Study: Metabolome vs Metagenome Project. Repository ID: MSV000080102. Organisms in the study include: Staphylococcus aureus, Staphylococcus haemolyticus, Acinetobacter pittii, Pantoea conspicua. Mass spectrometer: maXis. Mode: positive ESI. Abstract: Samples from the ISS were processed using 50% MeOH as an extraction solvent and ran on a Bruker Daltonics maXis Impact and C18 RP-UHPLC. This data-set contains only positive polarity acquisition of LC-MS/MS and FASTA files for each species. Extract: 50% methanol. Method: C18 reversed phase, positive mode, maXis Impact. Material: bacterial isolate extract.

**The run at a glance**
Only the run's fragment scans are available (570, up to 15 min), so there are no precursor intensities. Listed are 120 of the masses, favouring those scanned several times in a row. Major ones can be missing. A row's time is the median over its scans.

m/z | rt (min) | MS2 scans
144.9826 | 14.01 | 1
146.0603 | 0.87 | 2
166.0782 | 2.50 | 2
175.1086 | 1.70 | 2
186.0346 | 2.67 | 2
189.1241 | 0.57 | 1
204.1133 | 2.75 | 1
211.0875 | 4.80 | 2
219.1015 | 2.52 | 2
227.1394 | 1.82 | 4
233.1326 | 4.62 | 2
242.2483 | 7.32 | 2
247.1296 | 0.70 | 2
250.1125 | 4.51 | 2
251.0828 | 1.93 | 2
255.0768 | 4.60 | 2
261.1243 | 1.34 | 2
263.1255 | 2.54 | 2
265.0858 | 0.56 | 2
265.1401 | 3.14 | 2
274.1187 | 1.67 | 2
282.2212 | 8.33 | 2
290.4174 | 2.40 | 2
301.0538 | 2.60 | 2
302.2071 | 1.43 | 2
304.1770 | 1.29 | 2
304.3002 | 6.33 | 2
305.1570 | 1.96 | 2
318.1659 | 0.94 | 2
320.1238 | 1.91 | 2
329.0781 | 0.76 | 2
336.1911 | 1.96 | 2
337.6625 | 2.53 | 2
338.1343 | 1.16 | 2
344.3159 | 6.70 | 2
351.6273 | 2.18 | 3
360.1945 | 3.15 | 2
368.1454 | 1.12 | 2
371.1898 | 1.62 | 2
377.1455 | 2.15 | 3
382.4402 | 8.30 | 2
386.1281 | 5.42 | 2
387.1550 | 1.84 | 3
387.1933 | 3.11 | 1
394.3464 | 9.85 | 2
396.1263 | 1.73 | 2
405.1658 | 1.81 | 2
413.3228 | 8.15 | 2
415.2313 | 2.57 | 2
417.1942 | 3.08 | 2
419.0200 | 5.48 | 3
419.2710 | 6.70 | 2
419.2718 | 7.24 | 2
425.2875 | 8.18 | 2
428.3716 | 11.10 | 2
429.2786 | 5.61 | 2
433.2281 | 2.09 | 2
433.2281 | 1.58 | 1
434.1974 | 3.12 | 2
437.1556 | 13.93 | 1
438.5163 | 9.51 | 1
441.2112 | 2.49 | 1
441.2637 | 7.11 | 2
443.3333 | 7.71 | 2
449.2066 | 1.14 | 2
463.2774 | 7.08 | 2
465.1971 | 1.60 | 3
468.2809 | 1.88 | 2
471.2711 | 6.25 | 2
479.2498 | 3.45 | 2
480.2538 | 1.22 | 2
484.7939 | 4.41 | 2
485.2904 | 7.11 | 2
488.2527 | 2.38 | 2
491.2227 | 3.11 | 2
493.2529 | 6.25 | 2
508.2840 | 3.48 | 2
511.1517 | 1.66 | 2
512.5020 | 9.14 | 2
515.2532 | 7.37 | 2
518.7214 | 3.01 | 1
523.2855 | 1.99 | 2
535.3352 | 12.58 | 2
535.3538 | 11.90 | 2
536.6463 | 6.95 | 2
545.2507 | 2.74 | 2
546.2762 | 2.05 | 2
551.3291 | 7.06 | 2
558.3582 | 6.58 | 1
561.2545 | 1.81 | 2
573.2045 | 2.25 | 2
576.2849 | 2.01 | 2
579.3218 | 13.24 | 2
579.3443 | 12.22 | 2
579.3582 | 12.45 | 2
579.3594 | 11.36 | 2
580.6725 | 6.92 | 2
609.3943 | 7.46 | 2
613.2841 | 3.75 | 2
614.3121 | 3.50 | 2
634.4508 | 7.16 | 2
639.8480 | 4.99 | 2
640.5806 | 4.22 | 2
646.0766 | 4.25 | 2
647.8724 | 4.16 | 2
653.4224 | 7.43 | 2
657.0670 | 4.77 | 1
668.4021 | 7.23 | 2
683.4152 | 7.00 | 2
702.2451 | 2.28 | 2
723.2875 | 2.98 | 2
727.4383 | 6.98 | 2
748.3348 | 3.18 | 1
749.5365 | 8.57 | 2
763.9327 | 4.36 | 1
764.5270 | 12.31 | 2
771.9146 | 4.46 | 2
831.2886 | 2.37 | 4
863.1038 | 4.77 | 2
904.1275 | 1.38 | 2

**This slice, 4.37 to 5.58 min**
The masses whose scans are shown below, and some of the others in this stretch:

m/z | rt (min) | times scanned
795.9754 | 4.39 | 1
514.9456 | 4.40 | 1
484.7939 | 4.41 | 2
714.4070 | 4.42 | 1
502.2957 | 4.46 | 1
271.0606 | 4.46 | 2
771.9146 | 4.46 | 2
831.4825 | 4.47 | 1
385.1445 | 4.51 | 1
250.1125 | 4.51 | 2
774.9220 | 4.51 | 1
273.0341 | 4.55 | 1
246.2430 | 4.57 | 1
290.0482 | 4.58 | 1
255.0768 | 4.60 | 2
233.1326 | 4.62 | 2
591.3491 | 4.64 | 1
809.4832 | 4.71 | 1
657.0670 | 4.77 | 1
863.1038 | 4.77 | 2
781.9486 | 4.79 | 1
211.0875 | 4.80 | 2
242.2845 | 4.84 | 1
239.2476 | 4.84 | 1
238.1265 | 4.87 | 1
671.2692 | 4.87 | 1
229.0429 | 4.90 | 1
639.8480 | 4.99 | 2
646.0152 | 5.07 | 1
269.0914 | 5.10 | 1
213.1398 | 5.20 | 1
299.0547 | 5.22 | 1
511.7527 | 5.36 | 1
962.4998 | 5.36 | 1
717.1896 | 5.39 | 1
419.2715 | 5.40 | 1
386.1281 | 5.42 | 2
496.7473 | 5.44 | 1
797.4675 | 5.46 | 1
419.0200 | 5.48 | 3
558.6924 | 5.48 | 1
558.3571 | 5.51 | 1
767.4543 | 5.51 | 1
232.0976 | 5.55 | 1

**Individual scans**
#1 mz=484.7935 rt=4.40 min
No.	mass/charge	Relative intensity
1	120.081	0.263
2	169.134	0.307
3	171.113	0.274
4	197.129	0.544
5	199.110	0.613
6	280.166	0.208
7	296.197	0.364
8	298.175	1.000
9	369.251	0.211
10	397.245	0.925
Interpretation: Small ions: 120.081 C8H10N+. Often a marker: 120.081 (phenylalanine immonium); isomers are possible.

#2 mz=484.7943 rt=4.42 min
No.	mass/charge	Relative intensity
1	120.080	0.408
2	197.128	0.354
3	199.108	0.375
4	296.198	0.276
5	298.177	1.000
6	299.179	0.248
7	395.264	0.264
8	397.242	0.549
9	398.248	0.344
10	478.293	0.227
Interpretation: No annotation.

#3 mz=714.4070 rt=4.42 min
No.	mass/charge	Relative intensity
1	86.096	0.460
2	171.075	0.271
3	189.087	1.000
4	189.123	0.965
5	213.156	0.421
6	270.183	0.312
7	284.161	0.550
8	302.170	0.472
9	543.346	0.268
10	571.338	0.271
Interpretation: Small ions: 86.096 C5H12N+. Often a marker: 86.096 (leucine or isoleucine immonium); isomers are possible.

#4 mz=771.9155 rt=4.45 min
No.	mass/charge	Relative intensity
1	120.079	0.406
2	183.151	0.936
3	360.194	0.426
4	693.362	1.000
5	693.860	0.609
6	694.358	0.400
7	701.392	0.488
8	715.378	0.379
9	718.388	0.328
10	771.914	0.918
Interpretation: Unassigned.

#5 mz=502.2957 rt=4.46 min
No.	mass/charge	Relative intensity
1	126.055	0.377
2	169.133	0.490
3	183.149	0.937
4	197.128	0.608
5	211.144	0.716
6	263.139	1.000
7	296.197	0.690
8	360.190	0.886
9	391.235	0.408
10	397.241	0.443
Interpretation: Small ions: 126.055 C6H8NO2+.

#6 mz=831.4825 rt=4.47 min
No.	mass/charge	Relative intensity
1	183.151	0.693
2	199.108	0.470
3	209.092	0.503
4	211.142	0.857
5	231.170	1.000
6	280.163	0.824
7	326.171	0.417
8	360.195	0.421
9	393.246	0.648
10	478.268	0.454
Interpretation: No annotation.

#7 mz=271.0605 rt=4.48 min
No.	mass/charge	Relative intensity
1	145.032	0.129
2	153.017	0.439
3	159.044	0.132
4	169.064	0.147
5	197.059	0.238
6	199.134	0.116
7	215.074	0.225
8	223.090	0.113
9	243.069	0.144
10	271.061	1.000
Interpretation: Composition C15H11O5+; not identified further.

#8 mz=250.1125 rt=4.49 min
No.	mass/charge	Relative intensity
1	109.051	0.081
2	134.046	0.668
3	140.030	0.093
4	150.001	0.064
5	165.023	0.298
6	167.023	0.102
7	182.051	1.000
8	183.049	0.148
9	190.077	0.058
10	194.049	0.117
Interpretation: Neutral losses: C4H8 to 194.049, C5H8 to 182.051.

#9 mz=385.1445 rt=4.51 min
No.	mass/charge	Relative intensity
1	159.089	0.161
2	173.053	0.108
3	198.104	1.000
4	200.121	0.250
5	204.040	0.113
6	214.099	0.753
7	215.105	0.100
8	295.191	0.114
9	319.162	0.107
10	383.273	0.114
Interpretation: Tentative composition C18H21N6O2S+.
Annotated peaks:
  198.104 = C14H14O+•

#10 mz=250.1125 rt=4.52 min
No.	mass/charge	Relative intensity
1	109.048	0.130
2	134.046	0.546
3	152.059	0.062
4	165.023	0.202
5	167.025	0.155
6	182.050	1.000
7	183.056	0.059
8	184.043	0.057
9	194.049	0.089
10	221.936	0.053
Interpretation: Likely formula C11H15N5S ([M+H]+, ion C11H16N5S+).
Chance of each structure for C11H15N5S [M+H]+:
  N-(3-methylbut-2-enyl)-2-methylsulfanyl-7H-purin-6-amine, CSc1nc(NCC=C(C)C)c2[nH]cnc2n1: 0.34
  not listed: 0.66
Annotated peaks:
  194.049 = C7H8N5S+ loss of C4H8
  182.050 = C6H8N5S+ loss of C5H8
  167.025 = C5H5N5S+•
  165.023 = C6H5N4S+ loss of C5H11N
  134.046 = C5H4N5+

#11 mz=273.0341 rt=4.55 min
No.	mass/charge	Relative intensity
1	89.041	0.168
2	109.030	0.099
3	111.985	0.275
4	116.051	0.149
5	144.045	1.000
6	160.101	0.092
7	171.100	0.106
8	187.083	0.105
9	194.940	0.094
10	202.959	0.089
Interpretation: Likely formula C13H8N2O3S ([M+H]+, ion C13H9N2O3S+). This scan alone may not settle the call.
Chance of each structure for C13H8N2O3S [M+H]+:
  Indolokine A5, O=C(O)c1csc(C(=O)c2c[nH]c3ccccc23)n1: 0.31
  1H-indole-3-carbonyl 1,3-thiazole-4-carboxylate, O=C(OC(=O)c1c[nH]c2ccccc12)c1cscn1: 0.12
  not listed: 0.57
Annotated peaks:
  144.045 = C9H6NO+
  111.985 = C4H2NOS+

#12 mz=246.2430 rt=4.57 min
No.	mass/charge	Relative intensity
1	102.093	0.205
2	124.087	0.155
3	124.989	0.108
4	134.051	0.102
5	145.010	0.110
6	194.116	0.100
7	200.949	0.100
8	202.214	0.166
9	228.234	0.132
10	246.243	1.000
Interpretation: Tentative composition C14H32NO2+.

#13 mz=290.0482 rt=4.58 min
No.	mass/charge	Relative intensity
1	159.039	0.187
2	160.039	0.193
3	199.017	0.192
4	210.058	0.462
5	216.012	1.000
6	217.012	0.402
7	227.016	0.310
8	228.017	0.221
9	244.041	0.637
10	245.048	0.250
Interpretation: Composition C14H12NO4S+; not identified further. This scan alone may not settle the call.

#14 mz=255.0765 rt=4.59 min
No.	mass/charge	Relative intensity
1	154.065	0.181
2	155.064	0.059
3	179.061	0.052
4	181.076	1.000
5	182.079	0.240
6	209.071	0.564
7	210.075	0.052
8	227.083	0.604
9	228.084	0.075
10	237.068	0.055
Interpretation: Likely formula C14H10N2O3 ([M+H]+, ion C14H11N2O3+). This scan alone may not settle the call.
Annotated peaks:
  209.071 = C13H9N2O+ loss of CH2O2
  181.076 = C12H9N2+ loss of C2H2O3
  179.061 = C12H7N2+ loss of C2H4O3
  154.065 = C11H8N+

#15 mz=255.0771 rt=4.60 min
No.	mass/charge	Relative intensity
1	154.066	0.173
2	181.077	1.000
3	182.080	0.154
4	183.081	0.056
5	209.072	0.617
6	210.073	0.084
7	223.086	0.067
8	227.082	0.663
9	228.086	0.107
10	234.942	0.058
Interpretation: Likely formula C14H10N2O3 ([M+H]+, ion C14H11N2O3+). This scan alone may not settle the call.
Annotated peaks:
  227.082 = C13H11N2O2+ loss of CO
  209.072 = C13H9N2O+ loss of CH2O2
  181.077 = C12H9N2+ loss of C2H2O3

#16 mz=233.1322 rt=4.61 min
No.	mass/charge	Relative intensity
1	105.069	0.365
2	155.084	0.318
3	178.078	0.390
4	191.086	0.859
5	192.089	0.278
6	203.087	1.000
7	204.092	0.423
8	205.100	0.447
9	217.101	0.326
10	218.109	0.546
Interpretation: Composition C18H17+; not identified further.
Annotated peaks:
  218.109 = C17H14+•
  217.101 = C17H13+ loss of CH4
  205.100 = C16H13+ loss of C2H4
  191.086 = C15H11+ loss of C3H6
  178.078 = C14H10+•
  155.084 = C12H11+ loss of C6H6
  105.069 = C8H9+

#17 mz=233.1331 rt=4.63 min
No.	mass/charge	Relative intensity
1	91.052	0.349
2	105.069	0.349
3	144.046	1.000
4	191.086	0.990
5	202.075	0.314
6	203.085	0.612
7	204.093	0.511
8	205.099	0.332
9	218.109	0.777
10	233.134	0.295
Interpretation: Tentative composition C18H17+. This spectrum alone may not be enough to confirm it.
Annotated peaks:
  233.134 = C18H17+ precursor
  218.109 = C17H14+•
  204.093 = C16H12+•
  203.085 = C16H11+ loss of C2H6
  191.086 = C15H11+ loss of C3H6
  105.069 = C8H9+

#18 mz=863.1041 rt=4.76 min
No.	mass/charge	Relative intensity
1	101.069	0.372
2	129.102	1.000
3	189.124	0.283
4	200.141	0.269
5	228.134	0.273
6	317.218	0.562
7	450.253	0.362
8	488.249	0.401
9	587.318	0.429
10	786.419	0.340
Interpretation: No confident match or formula.

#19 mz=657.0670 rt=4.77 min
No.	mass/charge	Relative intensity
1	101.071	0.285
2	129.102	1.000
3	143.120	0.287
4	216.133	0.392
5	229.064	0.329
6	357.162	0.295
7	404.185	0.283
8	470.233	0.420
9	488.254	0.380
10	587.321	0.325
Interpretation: Small ions: 101.071 C4H9N2O+.

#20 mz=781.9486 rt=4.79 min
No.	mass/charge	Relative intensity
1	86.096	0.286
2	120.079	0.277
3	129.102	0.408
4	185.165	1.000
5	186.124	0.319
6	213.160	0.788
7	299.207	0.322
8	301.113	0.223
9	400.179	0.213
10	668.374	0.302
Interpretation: Small ions: 86.096 C5H12N+. Often a marker: 86.096 (leucine or isoleucine immonium); isomers are possible.

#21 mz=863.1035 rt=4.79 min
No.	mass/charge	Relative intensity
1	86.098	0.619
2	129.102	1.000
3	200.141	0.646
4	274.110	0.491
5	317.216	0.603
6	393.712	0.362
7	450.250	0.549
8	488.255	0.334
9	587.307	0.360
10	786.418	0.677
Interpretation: No confident match or formula.

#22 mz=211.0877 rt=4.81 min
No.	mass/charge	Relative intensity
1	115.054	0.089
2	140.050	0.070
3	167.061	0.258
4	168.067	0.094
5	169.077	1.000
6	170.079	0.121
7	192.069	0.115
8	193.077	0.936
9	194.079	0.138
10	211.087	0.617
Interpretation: Tentative: 1-acetyl beta carboline (C13H10N2O, [M+H]+), CC(=O)c1nccc2c1[nH]c1ccccc12, or a close isomer.
Annotated peaks:
  211.087 = C13H11N2O+ precursor
  193.077 = C13H9N2+ loss of H2O
  192.069 = C13H8N2+•
  169.077 = C11H9N2+ loss of C2H2O
  167.061 = C11H7N2+ loss of C2H4O

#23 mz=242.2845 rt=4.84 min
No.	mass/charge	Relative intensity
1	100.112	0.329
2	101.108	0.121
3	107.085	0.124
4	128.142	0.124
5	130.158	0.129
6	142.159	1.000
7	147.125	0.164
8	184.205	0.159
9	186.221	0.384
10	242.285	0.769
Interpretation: [M]+ of C16H36N; best candidate, uncertain: Tetrabutylammonium, CCCC[N+](CCCC)(CCCC)CCCC. Class: Organonitrogen compounds.
Chance of each structure:
  Tetrabutylammonium, CCCC[N+](CCCC)(CCCC)CCCC as [M]+: 0.58
  tributyl(2-methylpropyl)azanium, CCCC[N+](CCCC)(CCCC)CC(C)C as [M]+: 0.04
  Hexadecylamine, CCCCCCCCCCCCCCCCN as [M+H]+: 0.04
  not listed: 0.34
Annotated peaks:
  242.285 = C16H36N+ precursor
  186.221 = C12H28N+ loss of C4H8
  184.205 = C12H26N+ loss of C4H10
  142.159 = C9H20N+
  130.158 = C8H20N+
  100.112 = C6H14N+

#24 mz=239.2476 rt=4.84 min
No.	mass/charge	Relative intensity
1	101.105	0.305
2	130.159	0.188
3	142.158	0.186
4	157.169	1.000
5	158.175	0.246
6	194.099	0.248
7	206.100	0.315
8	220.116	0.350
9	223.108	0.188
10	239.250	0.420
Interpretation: Small ions: 157.169 C9H21N2+, 142.158 C9H20N+, 130.159 C8H20N+.

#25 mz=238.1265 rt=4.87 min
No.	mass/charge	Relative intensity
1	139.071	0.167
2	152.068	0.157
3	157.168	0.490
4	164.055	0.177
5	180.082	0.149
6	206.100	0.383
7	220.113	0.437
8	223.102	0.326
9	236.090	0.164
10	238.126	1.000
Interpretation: Tentative composition C13H20NOS+. This scan alone may not settle the call. Much of the strong signal is not assigned to this ion.

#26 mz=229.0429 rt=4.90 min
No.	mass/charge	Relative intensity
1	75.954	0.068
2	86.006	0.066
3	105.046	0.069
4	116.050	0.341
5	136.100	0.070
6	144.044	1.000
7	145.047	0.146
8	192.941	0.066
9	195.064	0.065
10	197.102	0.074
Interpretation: Tentative composition C12H9N2OS+.
Chance of each structure for C12H8N2OS [M+H]+:
  Indothiazinone, O=C(c1nccs1)c1c[nH]c2ccccc12: 0.31
  not listed: 0.69
Annotated peaks:
  144.044 = C9H6NO+ loss of C3H3NS
  116.050 = C8H6N+
  86.006 = C3H4NS+

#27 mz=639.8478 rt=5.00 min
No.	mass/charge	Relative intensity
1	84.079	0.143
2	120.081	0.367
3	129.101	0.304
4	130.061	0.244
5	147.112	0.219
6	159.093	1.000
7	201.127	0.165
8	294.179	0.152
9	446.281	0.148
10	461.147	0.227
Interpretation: Small ions: 147.112 C6H15N2O2+, 120.081 C8H10N+. Often a marker: 120.081 (phenylalanine immonium); isomers are possible.

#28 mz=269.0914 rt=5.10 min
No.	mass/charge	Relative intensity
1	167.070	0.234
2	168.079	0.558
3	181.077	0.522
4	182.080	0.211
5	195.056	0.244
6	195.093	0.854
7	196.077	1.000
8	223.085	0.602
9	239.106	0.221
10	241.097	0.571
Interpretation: Tentative composition C15H13N2O3+.

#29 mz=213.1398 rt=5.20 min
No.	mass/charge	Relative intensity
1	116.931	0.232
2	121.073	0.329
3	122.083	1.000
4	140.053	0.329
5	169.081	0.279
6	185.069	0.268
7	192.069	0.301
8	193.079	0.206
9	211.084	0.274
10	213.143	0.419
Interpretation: Composition C14H17N2+; not identified further. This scan alone may not settle the call. Much of the strong signal is not assigned to this ion.

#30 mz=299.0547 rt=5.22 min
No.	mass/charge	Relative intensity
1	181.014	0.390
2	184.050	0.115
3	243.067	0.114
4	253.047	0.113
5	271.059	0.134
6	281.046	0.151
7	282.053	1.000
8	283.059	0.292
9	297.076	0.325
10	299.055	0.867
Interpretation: Composition C16H11O6+; not identified further. This scan alone may not settle the call.

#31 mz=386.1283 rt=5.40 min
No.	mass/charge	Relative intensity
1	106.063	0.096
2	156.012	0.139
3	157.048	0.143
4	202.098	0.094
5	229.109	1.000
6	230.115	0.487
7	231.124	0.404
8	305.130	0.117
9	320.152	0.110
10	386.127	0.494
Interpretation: Likely formula C18H19N5O3S ([M+H]+, ion C18H20N5O3S+).
Chance of each structure for C18H19N5O3S [M+H]+:
  COc1cc(NS(=O)(=O)c2ccc(N)cc2)nc(N(C)c2ccccc2)n1 (in silico): 0.10
  not listed: 0.90
Annotated peaks:
  386.127 = C18H20N5O3S+ precursor
  320.152 = C18H18N5O+ loss of H2O2S
  231.124 = C12H15N4O+
  202.098 = C11H12N3O+
  157.048 = C5H7N3O3+•
  156.012 = C6H6NO2S+

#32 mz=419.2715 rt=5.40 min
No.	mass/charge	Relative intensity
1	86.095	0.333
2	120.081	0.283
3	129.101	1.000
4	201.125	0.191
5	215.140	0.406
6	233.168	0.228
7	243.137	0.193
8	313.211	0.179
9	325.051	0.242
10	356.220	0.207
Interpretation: Small ions: 120.081 C8H10N+, 86.095 C5H12N+. Often a marker: 120.081 (phenylalanine immonium), 86.095 (leucine or isoleucine immonium); isomers are possible.

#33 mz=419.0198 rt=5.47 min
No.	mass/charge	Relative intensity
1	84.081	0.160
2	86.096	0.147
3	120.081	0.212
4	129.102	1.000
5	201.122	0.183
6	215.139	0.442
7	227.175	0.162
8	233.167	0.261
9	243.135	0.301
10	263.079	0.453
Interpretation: Small ions: 120.081 C8H10N+, 86.096 C5H12N+, 84.081 C5H10N+. Often a marker: 120.081 (phenylalanine immonium), 84.081 (lysine or pipecolate immonium); isomers are possible.

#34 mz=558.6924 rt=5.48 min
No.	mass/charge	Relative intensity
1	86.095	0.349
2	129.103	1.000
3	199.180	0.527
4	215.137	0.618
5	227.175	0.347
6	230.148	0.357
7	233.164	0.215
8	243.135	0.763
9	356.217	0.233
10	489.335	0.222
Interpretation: No annotation.

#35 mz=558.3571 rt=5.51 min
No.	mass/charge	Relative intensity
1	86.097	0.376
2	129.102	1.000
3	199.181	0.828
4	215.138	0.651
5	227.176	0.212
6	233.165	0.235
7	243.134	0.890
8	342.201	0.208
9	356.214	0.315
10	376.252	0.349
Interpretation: Small ions: 86.097 C5H12N+. Often a marker: 86.097 (leucine or isoleucine immonium); isomers are possible.

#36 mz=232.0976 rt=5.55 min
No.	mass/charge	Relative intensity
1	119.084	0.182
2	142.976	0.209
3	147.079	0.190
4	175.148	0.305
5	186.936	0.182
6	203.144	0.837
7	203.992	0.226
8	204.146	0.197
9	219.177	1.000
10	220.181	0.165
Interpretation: No annotation.

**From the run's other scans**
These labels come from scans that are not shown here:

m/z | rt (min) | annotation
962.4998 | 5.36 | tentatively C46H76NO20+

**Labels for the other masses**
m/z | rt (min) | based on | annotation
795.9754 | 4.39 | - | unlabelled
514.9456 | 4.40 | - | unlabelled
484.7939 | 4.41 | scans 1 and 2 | unlabelled
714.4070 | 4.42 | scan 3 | unlabelled
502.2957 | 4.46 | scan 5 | unlabelled
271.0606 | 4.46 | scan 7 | probably C15H11O5+
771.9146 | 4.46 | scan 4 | unlabelled
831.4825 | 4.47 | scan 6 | unlabelled
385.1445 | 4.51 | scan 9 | tentatively C18H21N6O2S+
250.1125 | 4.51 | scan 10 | probably C11H15N5S [M+H]+
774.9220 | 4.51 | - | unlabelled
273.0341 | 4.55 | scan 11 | probably C13H8N2O3S [M+H]+
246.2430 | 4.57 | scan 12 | tentatively C14H32NO2+
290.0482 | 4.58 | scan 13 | probably C14H12NO4S+
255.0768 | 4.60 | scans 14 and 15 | probably C14H10N2O3 [M+H]+
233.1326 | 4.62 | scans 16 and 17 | C18H17+
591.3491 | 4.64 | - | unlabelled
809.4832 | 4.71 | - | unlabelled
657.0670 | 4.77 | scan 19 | unlabelled
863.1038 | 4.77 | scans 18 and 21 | unlabelled
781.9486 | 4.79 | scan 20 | unlabelled
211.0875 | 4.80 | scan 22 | tentatively 1-acetyl beta carboline or an isomer, C13H10N2O [M+H]+
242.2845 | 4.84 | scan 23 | tentatively Tetrabutylammonium, C16H36N [M]+, usually a lab contaminant
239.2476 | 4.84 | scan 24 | unlabelled
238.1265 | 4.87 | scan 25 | tentatively C13H20NOS+ (the spectrum may be mixed)
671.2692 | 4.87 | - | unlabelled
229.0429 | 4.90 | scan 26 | tentatively C12H9N2OS+
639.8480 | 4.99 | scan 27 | unlabelled
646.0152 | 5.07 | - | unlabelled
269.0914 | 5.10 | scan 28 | tentatively C15H13N2O3+
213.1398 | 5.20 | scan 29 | probably C14H17N2+ (the spectrum may be mixed)
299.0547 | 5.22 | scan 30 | probably C16H11O6+
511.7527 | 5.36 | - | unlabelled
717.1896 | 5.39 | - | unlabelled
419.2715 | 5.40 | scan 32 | unlabelled
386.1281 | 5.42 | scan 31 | probably C18H19N5O3S [M+H]+
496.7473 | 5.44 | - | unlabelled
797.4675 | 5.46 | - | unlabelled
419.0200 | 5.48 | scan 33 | unlabelled
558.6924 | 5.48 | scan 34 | unlabelled
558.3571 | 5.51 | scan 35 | unlabelled
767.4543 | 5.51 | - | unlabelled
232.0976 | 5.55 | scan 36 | unlabelled